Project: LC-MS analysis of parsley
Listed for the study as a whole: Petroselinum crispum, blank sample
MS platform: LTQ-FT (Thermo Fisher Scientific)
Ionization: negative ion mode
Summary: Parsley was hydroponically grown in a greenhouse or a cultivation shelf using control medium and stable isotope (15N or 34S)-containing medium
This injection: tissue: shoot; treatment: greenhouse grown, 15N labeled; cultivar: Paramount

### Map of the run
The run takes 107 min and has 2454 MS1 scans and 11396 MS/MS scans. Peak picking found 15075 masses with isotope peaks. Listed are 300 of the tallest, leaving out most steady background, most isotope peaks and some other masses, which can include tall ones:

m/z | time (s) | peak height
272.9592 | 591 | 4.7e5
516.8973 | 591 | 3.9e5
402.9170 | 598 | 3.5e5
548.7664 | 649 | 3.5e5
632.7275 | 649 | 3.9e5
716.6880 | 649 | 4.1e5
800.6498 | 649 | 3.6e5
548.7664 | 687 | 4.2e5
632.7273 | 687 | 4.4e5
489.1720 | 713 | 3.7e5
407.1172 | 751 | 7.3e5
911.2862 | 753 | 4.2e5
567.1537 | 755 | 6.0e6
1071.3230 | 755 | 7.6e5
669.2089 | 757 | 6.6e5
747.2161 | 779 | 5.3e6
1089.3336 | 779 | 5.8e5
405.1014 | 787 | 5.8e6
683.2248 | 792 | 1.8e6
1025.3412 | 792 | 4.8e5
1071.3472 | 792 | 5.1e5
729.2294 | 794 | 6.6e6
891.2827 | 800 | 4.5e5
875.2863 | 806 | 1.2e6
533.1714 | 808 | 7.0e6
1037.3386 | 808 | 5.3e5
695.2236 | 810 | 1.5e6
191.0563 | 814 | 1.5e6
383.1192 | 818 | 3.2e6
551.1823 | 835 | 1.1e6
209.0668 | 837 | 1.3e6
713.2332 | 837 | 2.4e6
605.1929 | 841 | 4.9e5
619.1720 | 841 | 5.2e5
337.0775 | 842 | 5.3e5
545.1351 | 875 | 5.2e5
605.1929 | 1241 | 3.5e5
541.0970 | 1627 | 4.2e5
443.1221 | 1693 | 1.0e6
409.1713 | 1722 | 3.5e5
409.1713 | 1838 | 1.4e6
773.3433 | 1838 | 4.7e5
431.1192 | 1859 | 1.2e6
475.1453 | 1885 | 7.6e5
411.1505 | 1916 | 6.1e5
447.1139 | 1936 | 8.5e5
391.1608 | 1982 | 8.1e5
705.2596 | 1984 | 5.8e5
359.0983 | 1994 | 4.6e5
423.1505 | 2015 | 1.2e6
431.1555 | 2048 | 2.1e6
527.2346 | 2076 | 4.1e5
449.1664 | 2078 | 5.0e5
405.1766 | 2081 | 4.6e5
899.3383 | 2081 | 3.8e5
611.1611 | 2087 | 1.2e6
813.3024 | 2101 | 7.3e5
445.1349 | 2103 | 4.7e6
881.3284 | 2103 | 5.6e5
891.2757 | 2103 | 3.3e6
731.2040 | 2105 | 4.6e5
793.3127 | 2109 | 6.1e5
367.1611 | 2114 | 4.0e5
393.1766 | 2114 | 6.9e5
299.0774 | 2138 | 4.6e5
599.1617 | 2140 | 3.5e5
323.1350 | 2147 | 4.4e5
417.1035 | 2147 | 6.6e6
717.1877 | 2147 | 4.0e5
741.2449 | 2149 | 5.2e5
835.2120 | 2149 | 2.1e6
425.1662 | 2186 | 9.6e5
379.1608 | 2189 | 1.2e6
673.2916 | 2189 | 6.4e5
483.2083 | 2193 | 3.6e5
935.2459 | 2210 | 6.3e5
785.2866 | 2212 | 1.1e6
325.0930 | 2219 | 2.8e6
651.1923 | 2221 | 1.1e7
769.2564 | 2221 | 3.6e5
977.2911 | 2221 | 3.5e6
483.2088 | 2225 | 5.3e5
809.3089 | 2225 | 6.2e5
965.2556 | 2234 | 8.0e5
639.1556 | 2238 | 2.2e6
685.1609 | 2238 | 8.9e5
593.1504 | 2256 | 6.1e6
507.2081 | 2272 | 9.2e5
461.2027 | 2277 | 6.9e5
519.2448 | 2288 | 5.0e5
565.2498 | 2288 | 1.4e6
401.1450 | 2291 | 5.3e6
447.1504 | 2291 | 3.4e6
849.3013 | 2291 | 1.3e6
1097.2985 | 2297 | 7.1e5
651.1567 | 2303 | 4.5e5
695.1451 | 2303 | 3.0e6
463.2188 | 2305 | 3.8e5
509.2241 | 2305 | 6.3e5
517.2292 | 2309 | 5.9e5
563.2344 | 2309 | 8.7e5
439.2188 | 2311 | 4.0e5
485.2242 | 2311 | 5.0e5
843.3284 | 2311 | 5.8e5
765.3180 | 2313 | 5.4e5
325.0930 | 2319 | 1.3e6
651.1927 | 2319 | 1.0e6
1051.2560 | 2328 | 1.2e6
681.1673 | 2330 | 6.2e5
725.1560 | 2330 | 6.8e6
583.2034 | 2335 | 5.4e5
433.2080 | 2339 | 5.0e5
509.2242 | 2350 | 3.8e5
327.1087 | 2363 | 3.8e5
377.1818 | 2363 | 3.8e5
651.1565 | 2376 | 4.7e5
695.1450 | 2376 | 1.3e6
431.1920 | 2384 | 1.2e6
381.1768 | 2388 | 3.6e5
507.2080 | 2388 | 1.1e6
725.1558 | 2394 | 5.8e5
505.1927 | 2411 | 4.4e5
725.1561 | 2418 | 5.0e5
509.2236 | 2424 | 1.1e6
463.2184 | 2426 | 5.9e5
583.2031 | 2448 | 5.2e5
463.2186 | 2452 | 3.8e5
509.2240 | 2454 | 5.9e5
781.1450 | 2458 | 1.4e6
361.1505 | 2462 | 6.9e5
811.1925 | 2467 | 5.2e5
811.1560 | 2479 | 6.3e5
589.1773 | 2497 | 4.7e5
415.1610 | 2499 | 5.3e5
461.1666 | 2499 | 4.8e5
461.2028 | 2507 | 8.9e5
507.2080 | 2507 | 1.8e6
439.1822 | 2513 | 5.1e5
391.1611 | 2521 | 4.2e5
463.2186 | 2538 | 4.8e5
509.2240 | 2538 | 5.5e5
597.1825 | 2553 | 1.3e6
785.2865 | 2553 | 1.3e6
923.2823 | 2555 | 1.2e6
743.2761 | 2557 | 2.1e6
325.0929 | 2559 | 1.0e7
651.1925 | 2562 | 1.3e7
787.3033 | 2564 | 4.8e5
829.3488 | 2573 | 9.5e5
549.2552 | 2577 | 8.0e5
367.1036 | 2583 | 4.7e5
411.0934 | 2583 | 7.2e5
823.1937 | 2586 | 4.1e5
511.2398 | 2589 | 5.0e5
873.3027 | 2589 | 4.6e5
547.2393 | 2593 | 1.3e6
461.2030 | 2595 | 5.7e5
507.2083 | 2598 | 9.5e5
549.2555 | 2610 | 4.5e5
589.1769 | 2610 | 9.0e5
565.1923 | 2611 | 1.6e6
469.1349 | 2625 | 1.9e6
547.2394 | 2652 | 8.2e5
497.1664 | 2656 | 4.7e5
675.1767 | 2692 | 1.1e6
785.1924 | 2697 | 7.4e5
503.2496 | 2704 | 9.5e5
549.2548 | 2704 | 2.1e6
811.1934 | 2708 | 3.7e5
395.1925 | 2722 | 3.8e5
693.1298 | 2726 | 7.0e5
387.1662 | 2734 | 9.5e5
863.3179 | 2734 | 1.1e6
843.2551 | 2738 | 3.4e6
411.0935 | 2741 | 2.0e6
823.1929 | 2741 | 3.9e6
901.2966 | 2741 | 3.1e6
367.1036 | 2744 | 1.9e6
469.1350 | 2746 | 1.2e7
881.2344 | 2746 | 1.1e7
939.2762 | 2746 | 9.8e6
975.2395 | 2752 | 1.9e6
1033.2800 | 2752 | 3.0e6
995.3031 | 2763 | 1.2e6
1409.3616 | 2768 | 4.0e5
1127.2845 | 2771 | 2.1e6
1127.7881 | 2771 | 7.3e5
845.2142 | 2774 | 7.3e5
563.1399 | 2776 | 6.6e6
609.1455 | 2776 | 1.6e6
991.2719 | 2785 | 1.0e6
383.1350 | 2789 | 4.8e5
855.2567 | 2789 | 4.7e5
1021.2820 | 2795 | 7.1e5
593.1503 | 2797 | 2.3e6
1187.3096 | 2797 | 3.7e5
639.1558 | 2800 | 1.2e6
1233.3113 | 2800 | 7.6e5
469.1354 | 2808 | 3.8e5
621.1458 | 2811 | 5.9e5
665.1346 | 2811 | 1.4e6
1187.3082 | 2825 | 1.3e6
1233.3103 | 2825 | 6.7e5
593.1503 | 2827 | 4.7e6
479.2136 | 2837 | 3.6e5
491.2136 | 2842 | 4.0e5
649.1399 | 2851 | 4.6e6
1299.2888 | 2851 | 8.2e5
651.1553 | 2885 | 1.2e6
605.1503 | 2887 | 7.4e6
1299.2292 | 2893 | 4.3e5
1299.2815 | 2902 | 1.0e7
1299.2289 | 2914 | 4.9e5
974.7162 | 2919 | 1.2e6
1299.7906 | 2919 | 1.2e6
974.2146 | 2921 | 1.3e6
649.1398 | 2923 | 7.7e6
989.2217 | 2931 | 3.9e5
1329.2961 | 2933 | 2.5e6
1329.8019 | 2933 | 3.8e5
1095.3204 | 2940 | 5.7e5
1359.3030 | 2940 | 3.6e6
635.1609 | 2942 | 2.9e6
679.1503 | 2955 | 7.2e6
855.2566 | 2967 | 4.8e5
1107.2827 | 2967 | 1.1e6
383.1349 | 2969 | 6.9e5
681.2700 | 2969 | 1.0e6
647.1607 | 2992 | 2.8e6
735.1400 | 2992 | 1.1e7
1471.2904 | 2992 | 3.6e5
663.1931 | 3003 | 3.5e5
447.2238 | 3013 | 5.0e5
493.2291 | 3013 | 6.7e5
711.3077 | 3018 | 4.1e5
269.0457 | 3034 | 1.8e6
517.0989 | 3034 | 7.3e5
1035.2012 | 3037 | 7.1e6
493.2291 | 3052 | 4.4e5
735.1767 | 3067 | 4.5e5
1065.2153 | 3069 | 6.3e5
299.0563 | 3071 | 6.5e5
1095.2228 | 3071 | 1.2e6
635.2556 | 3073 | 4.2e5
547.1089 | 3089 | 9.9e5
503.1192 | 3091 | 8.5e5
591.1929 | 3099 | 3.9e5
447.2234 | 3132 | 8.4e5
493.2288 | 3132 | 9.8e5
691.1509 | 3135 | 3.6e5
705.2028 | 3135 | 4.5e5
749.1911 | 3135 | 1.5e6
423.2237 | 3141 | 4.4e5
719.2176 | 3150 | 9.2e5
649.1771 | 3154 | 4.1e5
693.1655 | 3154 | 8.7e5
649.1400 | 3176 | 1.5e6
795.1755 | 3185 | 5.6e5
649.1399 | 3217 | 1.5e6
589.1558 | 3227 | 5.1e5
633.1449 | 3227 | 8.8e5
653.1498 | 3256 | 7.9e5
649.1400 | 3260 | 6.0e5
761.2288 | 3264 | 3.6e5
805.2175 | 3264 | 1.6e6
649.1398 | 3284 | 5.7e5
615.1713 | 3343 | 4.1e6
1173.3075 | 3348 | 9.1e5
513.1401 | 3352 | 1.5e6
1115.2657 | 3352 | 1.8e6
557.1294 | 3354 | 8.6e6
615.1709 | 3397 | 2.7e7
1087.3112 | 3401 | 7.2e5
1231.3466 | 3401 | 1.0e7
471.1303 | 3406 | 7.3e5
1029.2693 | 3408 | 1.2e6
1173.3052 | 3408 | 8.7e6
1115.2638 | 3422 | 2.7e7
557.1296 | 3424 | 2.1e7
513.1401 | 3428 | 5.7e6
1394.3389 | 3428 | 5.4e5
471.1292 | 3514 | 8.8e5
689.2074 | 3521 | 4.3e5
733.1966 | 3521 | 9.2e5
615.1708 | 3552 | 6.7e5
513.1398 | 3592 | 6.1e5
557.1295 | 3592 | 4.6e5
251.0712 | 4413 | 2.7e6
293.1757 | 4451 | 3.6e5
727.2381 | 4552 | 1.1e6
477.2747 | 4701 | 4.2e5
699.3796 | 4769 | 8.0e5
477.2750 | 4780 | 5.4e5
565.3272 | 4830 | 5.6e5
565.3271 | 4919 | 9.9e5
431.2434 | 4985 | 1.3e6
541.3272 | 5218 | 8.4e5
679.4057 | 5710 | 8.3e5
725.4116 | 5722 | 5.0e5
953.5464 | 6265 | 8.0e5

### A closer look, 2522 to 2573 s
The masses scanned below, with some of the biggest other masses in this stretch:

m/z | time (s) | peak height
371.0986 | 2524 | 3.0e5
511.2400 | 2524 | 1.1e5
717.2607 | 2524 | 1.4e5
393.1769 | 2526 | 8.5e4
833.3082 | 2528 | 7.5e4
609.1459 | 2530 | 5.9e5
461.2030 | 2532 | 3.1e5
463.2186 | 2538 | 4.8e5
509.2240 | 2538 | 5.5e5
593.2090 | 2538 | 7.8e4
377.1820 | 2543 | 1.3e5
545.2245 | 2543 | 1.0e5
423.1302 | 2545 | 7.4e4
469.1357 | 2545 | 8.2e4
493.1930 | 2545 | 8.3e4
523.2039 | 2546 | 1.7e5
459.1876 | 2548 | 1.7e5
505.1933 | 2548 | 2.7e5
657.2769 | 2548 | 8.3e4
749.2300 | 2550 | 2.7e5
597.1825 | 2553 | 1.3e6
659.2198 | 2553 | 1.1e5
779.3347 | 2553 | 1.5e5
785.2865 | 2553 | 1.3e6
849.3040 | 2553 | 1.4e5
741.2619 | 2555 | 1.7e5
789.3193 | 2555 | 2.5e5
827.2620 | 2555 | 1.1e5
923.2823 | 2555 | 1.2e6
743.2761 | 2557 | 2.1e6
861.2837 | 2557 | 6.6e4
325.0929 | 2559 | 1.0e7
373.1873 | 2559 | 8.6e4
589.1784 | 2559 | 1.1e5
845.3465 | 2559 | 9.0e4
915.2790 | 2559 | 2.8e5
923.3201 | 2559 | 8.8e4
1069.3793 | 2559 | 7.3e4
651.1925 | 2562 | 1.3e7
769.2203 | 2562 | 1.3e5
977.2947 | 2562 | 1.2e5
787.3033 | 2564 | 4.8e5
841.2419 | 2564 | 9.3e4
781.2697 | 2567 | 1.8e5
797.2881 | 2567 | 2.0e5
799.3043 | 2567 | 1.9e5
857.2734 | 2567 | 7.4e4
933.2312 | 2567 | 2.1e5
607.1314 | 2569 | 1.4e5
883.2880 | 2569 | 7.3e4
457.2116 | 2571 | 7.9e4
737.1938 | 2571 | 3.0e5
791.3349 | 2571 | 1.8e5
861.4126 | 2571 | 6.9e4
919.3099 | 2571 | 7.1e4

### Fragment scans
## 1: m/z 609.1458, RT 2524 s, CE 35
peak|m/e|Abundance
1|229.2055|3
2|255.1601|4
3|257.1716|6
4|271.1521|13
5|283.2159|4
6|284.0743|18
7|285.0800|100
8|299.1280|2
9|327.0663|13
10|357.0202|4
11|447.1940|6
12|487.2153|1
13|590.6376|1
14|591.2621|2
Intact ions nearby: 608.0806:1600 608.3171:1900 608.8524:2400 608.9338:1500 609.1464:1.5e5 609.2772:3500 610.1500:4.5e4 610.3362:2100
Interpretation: Best ion formula, uncertain: C27H29O16-. A better scan would help confirm this.

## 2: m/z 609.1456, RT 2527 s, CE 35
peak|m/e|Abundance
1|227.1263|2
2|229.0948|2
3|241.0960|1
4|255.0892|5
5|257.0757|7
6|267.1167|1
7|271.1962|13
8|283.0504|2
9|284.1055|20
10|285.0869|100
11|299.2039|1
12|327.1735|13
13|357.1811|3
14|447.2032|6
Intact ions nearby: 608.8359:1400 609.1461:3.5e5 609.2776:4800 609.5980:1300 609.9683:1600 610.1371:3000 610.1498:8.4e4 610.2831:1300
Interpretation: Best ion formula, uncertain: C27H29O16-. A better scan would help confirm this. Much of the strong signal is not assigned to this ion.

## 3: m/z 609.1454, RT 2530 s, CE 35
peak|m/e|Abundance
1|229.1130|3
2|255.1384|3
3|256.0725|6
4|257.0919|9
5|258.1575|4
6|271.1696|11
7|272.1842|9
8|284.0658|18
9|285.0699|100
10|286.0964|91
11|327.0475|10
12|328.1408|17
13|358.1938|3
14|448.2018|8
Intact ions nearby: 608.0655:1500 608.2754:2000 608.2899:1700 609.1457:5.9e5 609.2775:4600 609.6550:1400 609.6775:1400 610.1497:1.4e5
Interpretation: Best ion formula, uncertain: C27H29O16-. A better scan would help confirm this.

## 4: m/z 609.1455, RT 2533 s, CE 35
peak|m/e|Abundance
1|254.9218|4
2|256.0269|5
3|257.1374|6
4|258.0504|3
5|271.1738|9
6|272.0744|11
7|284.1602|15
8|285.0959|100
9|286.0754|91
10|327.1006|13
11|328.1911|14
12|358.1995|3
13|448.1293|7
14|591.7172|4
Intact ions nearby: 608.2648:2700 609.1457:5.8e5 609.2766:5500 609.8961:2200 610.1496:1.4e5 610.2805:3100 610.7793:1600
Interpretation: The ion is C27H29O16-. A better scan would help confirm this.

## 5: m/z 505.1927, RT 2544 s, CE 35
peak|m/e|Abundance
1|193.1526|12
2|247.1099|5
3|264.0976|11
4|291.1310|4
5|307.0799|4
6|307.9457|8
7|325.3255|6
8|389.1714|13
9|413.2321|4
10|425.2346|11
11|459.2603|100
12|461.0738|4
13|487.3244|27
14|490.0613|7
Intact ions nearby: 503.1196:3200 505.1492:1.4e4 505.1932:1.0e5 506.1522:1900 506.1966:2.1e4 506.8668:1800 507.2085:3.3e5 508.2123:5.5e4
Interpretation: Best ion formula, uncertain: C22H33O13-. A better scan would help confirm this. Much of the strong signal is not assigned to this ion.

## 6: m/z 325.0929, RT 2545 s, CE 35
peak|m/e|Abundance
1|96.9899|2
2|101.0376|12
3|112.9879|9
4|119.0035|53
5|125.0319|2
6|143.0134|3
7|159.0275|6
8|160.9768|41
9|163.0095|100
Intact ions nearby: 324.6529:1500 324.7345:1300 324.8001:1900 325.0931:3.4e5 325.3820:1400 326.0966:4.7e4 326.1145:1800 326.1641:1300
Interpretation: Best ion formula, uncertain: C15H17O8-. Much of the strong signal is not assigned to this ion.

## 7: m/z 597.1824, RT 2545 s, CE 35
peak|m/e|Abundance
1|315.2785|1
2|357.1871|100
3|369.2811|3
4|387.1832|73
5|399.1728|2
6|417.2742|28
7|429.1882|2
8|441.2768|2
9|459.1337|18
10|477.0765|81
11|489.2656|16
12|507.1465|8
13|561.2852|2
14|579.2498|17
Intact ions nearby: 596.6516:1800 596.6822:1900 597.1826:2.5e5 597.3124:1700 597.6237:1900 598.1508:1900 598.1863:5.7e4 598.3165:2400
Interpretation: Best ion formula, uncertain: C27H33O15-. A better scan would help confirm this.

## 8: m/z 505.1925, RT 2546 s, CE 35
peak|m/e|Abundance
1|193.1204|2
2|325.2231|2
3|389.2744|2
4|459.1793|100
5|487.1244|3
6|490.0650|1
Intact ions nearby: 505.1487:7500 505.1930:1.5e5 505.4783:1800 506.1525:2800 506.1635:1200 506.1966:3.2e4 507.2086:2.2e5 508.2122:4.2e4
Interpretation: Best ion formula, uncertain: C22H33O13-. A better scan would help confirm this. Much of the strong signal is not assigned to this ion.

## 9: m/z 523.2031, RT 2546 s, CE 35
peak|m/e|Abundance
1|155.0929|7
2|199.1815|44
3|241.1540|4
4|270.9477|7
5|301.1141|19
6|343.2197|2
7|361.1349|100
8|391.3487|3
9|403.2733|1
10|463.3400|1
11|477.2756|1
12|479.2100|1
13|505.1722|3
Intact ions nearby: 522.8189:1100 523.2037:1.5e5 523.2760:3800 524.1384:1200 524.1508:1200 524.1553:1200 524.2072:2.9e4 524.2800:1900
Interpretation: Best ion formula, uncertain: C22H35O14-. This ion alone may not settle the call.
Annotated peaks:
- 361.1349 = C12H25O12-
- 301.1141 = C10H21O10-

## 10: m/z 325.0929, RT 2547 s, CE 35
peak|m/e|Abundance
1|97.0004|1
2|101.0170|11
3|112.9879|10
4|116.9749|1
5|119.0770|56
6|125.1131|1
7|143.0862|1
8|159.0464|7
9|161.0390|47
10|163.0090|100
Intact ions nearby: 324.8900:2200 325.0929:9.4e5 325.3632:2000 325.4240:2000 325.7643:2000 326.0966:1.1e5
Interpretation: Best ion formula, uncertain: C15H17O8-. This ion alone may not settle the call. Much of the strong signal is not assigned to this ion.

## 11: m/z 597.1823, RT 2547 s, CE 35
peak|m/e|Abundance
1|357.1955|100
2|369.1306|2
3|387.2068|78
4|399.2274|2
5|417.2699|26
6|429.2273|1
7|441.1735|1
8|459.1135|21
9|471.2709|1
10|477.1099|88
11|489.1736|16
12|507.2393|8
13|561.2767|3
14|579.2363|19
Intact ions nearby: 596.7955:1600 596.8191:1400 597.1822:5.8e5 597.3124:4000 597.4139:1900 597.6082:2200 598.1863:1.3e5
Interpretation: Best ion formula, uncertain: C27H33O15-. A better scan would help confirm this. Much of the strong signal is not assigned to this ion.

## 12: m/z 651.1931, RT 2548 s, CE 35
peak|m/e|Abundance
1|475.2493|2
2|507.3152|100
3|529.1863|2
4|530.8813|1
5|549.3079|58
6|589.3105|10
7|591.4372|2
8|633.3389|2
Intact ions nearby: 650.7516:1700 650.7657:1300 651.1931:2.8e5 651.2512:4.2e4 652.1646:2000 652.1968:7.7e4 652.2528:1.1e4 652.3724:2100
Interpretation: Best ion formula, uncertain: C30H35O16-. A better scan would help confirm this. Much of the strong signal is not assigned to this ion.

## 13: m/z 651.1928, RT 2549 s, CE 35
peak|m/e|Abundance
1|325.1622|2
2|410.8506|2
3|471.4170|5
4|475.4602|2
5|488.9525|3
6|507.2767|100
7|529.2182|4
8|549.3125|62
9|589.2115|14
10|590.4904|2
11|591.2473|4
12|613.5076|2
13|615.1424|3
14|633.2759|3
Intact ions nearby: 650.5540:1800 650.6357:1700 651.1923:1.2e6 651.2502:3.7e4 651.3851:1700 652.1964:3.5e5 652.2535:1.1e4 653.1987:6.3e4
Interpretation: Best ion formula, uncertain: C30H35O16-. A better scan would help confirm this. Much of the strong signal is not assigned to this ion.

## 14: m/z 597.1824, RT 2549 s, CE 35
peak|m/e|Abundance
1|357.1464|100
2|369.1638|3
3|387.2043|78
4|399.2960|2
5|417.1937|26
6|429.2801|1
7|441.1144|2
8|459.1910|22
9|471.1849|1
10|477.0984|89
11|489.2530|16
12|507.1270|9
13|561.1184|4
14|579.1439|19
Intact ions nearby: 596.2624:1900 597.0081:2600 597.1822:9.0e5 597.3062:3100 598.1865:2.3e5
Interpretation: Best ion formula, uncertain: C27H33O15-. A better scan would help confirm this.

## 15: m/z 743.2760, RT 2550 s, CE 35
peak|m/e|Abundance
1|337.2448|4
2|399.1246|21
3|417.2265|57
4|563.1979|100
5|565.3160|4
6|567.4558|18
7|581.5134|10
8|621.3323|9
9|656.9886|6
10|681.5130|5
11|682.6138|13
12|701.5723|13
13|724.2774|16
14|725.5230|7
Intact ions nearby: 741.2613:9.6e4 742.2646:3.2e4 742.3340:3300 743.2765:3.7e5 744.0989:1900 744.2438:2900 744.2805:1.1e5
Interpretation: Best ion formula, uncertain: C34H47O18-.
Annotated peaks:
- 563.1979 = C24H35O15-
- 417.2265 = C24H33O6-
- 399.1246 = C25H19O5-

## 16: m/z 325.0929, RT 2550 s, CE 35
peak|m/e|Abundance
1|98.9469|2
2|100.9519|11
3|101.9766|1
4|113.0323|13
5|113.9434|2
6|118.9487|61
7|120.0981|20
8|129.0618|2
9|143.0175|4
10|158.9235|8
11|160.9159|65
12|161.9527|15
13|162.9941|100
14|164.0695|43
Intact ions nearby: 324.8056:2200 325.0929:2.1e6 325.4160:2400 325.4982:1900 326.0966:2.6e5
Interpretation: Best ion formula, uncertain: C15H17O8-. This ion alone may not settle the call. Much of the strong signal is not assigned to this ion.

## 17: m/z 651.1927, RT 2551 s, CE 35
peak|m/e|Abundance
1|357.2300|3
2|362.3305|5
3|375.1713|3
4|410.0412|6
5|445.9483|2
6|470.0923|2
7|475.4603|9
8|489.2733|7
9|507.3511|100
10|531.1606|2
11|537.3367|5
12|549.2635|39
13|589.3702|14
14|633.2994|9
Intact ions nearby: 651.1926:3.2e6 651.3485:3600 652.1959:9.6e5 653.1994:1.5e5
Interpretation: Best ion formula, uncertain: C30H35O16-. Much of the strong signal is not assigned to this ion.

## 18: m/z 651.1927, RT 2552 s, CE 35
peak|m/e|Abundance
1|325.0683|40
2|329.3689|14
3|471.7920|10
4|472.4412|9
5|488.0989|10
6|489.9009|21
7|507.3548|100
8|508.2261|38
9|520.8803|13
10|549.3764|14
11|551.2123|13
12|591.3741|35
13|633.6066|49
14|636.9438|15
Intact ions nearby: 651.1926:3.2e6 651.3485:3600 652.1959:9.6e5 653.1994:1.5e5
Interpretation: Best ion formula, uncertain: C30H35O16-. Much of the strong signal is not assigned to this ion.

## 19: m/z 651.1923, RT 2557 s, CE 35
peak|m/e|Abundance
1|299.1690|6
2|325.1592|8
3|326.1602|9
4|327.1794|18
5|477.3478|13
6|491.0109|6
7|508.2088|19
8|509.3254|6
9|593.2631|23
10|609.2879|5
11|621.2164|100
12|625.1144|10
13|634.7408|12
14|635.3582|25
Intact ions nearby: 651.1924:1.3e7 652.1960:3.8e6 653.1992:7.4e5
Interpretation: Best ion formula, uncertain: C30H35O16-. A better scan would help confirm this. Much of the strong signal is not assigned to this ion.

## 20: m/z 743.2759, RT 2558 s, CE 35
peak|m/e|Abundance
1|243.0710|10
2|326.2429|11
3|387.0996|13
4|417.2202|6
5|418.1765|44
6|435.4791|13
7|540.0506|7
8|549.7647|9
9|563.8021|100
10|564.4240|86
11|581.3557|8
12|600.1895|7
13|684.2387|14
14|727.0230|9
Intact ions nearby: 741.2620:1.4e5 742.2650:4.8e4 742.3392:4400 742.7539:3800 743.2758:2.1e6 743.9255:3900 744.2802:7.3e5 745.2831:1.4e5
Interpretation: Best ion formula, uncertain: C34H47O18-. A better scan would help confirm this. Much of the strong signal is not assigned to this ion.

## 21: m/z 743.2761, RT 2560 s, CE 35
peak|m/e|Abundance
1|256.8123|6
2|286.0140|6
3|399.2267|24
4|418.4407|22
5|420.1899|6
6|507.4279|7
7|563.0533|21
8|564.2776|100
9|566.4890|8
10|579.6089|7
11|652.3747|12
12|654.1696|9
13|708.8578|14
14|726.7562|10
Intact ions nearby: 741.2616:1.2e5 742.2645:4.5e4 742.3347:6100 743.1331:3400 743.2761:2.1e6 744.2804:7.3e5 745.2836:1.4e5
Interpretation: Best ion formula, uncertain: C34H47O18-. A better scan would help confirm this.

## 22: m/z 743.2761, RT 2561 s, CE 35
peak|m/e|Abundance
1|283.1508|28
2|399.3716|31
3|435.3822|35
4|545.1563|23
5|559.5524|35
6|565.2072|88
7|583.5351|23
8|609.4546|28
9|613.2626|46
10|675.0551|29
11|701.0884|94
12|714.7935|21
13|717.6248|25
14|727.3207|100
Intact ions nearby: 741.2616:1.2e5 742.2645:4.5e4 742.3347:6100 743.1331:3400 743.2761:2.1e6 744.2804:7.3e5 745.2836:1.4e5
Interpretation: Best ion formula, uncertain: C34H47O18-. A better scan would help confirm this. Much of the strong signal is not assigned to this ion.

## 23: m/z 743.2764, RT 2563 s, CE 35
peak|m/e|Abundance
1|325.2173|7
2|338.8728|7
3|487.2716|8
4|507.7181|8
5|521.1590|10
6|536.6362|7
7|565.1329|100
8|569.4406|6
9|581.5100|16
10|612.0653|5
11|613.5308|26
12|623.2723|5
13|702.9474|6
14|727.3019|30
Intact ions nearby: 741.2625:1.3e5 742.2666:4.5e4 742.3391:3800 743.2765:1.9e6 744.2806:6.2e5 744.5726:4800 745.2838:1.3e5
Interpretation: Best ion formula, uncertain: C34H47O18-. A better scan would help confirm this. Much of the strong signal is not assigned to this ion.

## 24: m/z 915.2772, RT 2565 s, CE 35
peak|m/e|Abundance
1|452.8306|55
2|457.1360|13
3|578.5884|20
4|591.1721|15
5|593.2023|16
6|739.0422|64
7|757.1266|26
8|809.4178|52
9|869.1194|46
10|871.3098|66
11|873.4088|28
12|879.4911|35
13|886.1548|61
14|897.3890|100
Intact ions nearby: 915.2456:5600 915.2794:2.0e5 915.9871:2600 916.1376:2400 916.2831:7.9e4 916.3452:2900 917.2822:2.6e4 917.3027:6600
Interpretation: Best ion formula, uncertain: C40H51O24-. Much of the strong signal is not assigned to this ion.

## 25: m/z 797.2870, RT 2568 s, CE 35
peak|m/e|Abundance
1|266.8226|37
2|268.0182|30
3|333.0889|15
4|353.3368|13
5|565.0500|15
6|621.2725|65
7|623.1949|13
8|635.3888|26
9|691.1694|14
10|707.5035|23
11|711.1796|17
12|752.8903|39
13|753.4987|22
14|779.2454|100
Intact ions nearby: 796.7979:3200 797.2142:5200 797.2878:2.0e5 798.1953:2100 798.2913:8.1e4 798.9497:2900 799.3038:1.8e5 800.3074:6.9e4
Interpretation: Best ion formula, uncertain: C37H49O19-. Much of the strong signal is not assigned to this ion.

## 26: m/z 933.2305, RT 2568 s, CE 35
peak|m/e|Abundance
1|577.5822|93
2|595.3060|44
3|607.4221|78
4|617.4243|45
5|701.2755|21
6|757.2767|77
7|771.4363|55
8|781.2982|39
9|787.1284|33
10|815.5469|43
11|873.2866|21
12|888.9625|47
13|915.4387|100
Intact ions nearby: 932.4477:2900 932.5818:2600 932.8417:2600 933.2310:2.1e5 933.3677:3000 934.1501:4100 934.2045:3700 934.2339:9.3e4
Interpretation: Best ion formula, uncertain: C42H45O24-. A better scan would help confirm this. Much of the strong signal is not assigned to this ion.

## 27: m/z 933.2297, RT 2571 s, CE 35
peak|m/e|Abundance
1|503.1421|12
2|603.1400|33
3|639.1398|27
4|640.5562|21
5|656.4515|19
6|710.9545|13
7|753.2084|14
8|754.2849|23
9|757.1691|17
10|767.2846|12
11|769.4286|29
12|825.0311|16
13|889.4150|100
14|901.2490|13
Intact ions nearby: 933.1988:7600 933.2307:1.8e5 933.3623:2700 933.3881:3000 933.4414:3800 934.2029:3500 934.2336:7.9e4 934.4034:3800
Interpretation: Likely formula C42H46O24 ([M-H]-, ion C42H45O24-). Much of the strong signal is not assigned to this ion.

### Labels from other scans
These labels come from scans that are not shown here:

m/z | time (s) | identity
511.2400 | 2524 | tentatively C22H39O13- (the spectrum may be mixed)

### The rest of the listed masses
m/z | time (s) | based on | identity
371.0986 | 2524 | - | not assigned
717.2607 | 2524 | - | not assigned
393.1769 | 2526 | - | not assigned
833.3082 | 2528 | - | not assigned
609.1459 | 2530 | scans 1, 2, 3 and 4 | tentatively C27H29O16-
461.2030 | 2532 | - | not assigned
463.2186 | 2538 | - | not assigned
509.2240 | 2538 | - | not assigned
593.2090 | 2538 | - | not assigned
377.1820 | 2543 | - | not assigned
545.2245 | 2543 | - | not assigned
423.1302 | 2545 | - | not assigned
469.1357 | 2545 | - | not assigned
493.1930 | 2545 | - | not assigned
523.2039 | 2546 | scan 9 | tentatively C22H35O14-
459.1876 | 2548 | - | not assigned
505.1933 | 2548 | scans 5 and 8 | tentatively C22H33O13- (the spectrum may be mixed)
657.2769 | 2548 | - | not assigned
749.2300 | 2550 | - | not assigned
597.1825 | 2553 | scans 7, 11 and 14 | tentatively C27H33O15-
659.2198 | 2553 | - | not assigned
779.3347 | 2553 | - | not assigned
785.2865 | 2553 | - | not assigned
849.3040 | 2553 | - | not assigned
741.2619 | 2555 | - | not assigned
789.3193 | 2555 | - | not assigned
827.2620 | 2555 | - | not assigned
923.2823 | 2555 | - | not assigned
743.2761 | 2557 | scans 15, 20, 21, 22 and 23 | tentatively C34H47O18-
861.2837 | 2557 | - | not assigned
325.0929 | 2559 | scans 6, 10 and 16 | tentatively C15H17O8- (the spectrum may be mixed)
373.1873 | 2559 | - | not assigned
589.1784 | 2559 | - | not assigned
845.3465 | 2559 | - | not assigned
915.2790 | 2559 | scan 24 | tentatively C40H51O24- (the spectrum may be mixed)
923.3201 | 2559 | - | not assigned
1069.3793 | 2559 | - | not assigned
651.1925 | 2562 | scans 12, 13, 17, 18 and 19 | tentatively C30H35O16- (the spectrum may be mixed)
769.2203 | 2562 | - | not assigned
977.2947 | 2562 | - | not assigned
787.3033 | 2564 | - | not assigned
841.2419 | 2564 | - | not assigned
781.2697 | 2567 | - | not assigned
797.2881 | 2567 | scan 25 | tentatively C37H49O19- (the spectrum may be mixed)
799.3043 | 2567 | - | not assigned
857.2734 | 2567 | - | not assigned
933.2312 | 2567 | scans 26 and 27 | probably C42H46O24 [M-H]- (the spectrum may be mixed)
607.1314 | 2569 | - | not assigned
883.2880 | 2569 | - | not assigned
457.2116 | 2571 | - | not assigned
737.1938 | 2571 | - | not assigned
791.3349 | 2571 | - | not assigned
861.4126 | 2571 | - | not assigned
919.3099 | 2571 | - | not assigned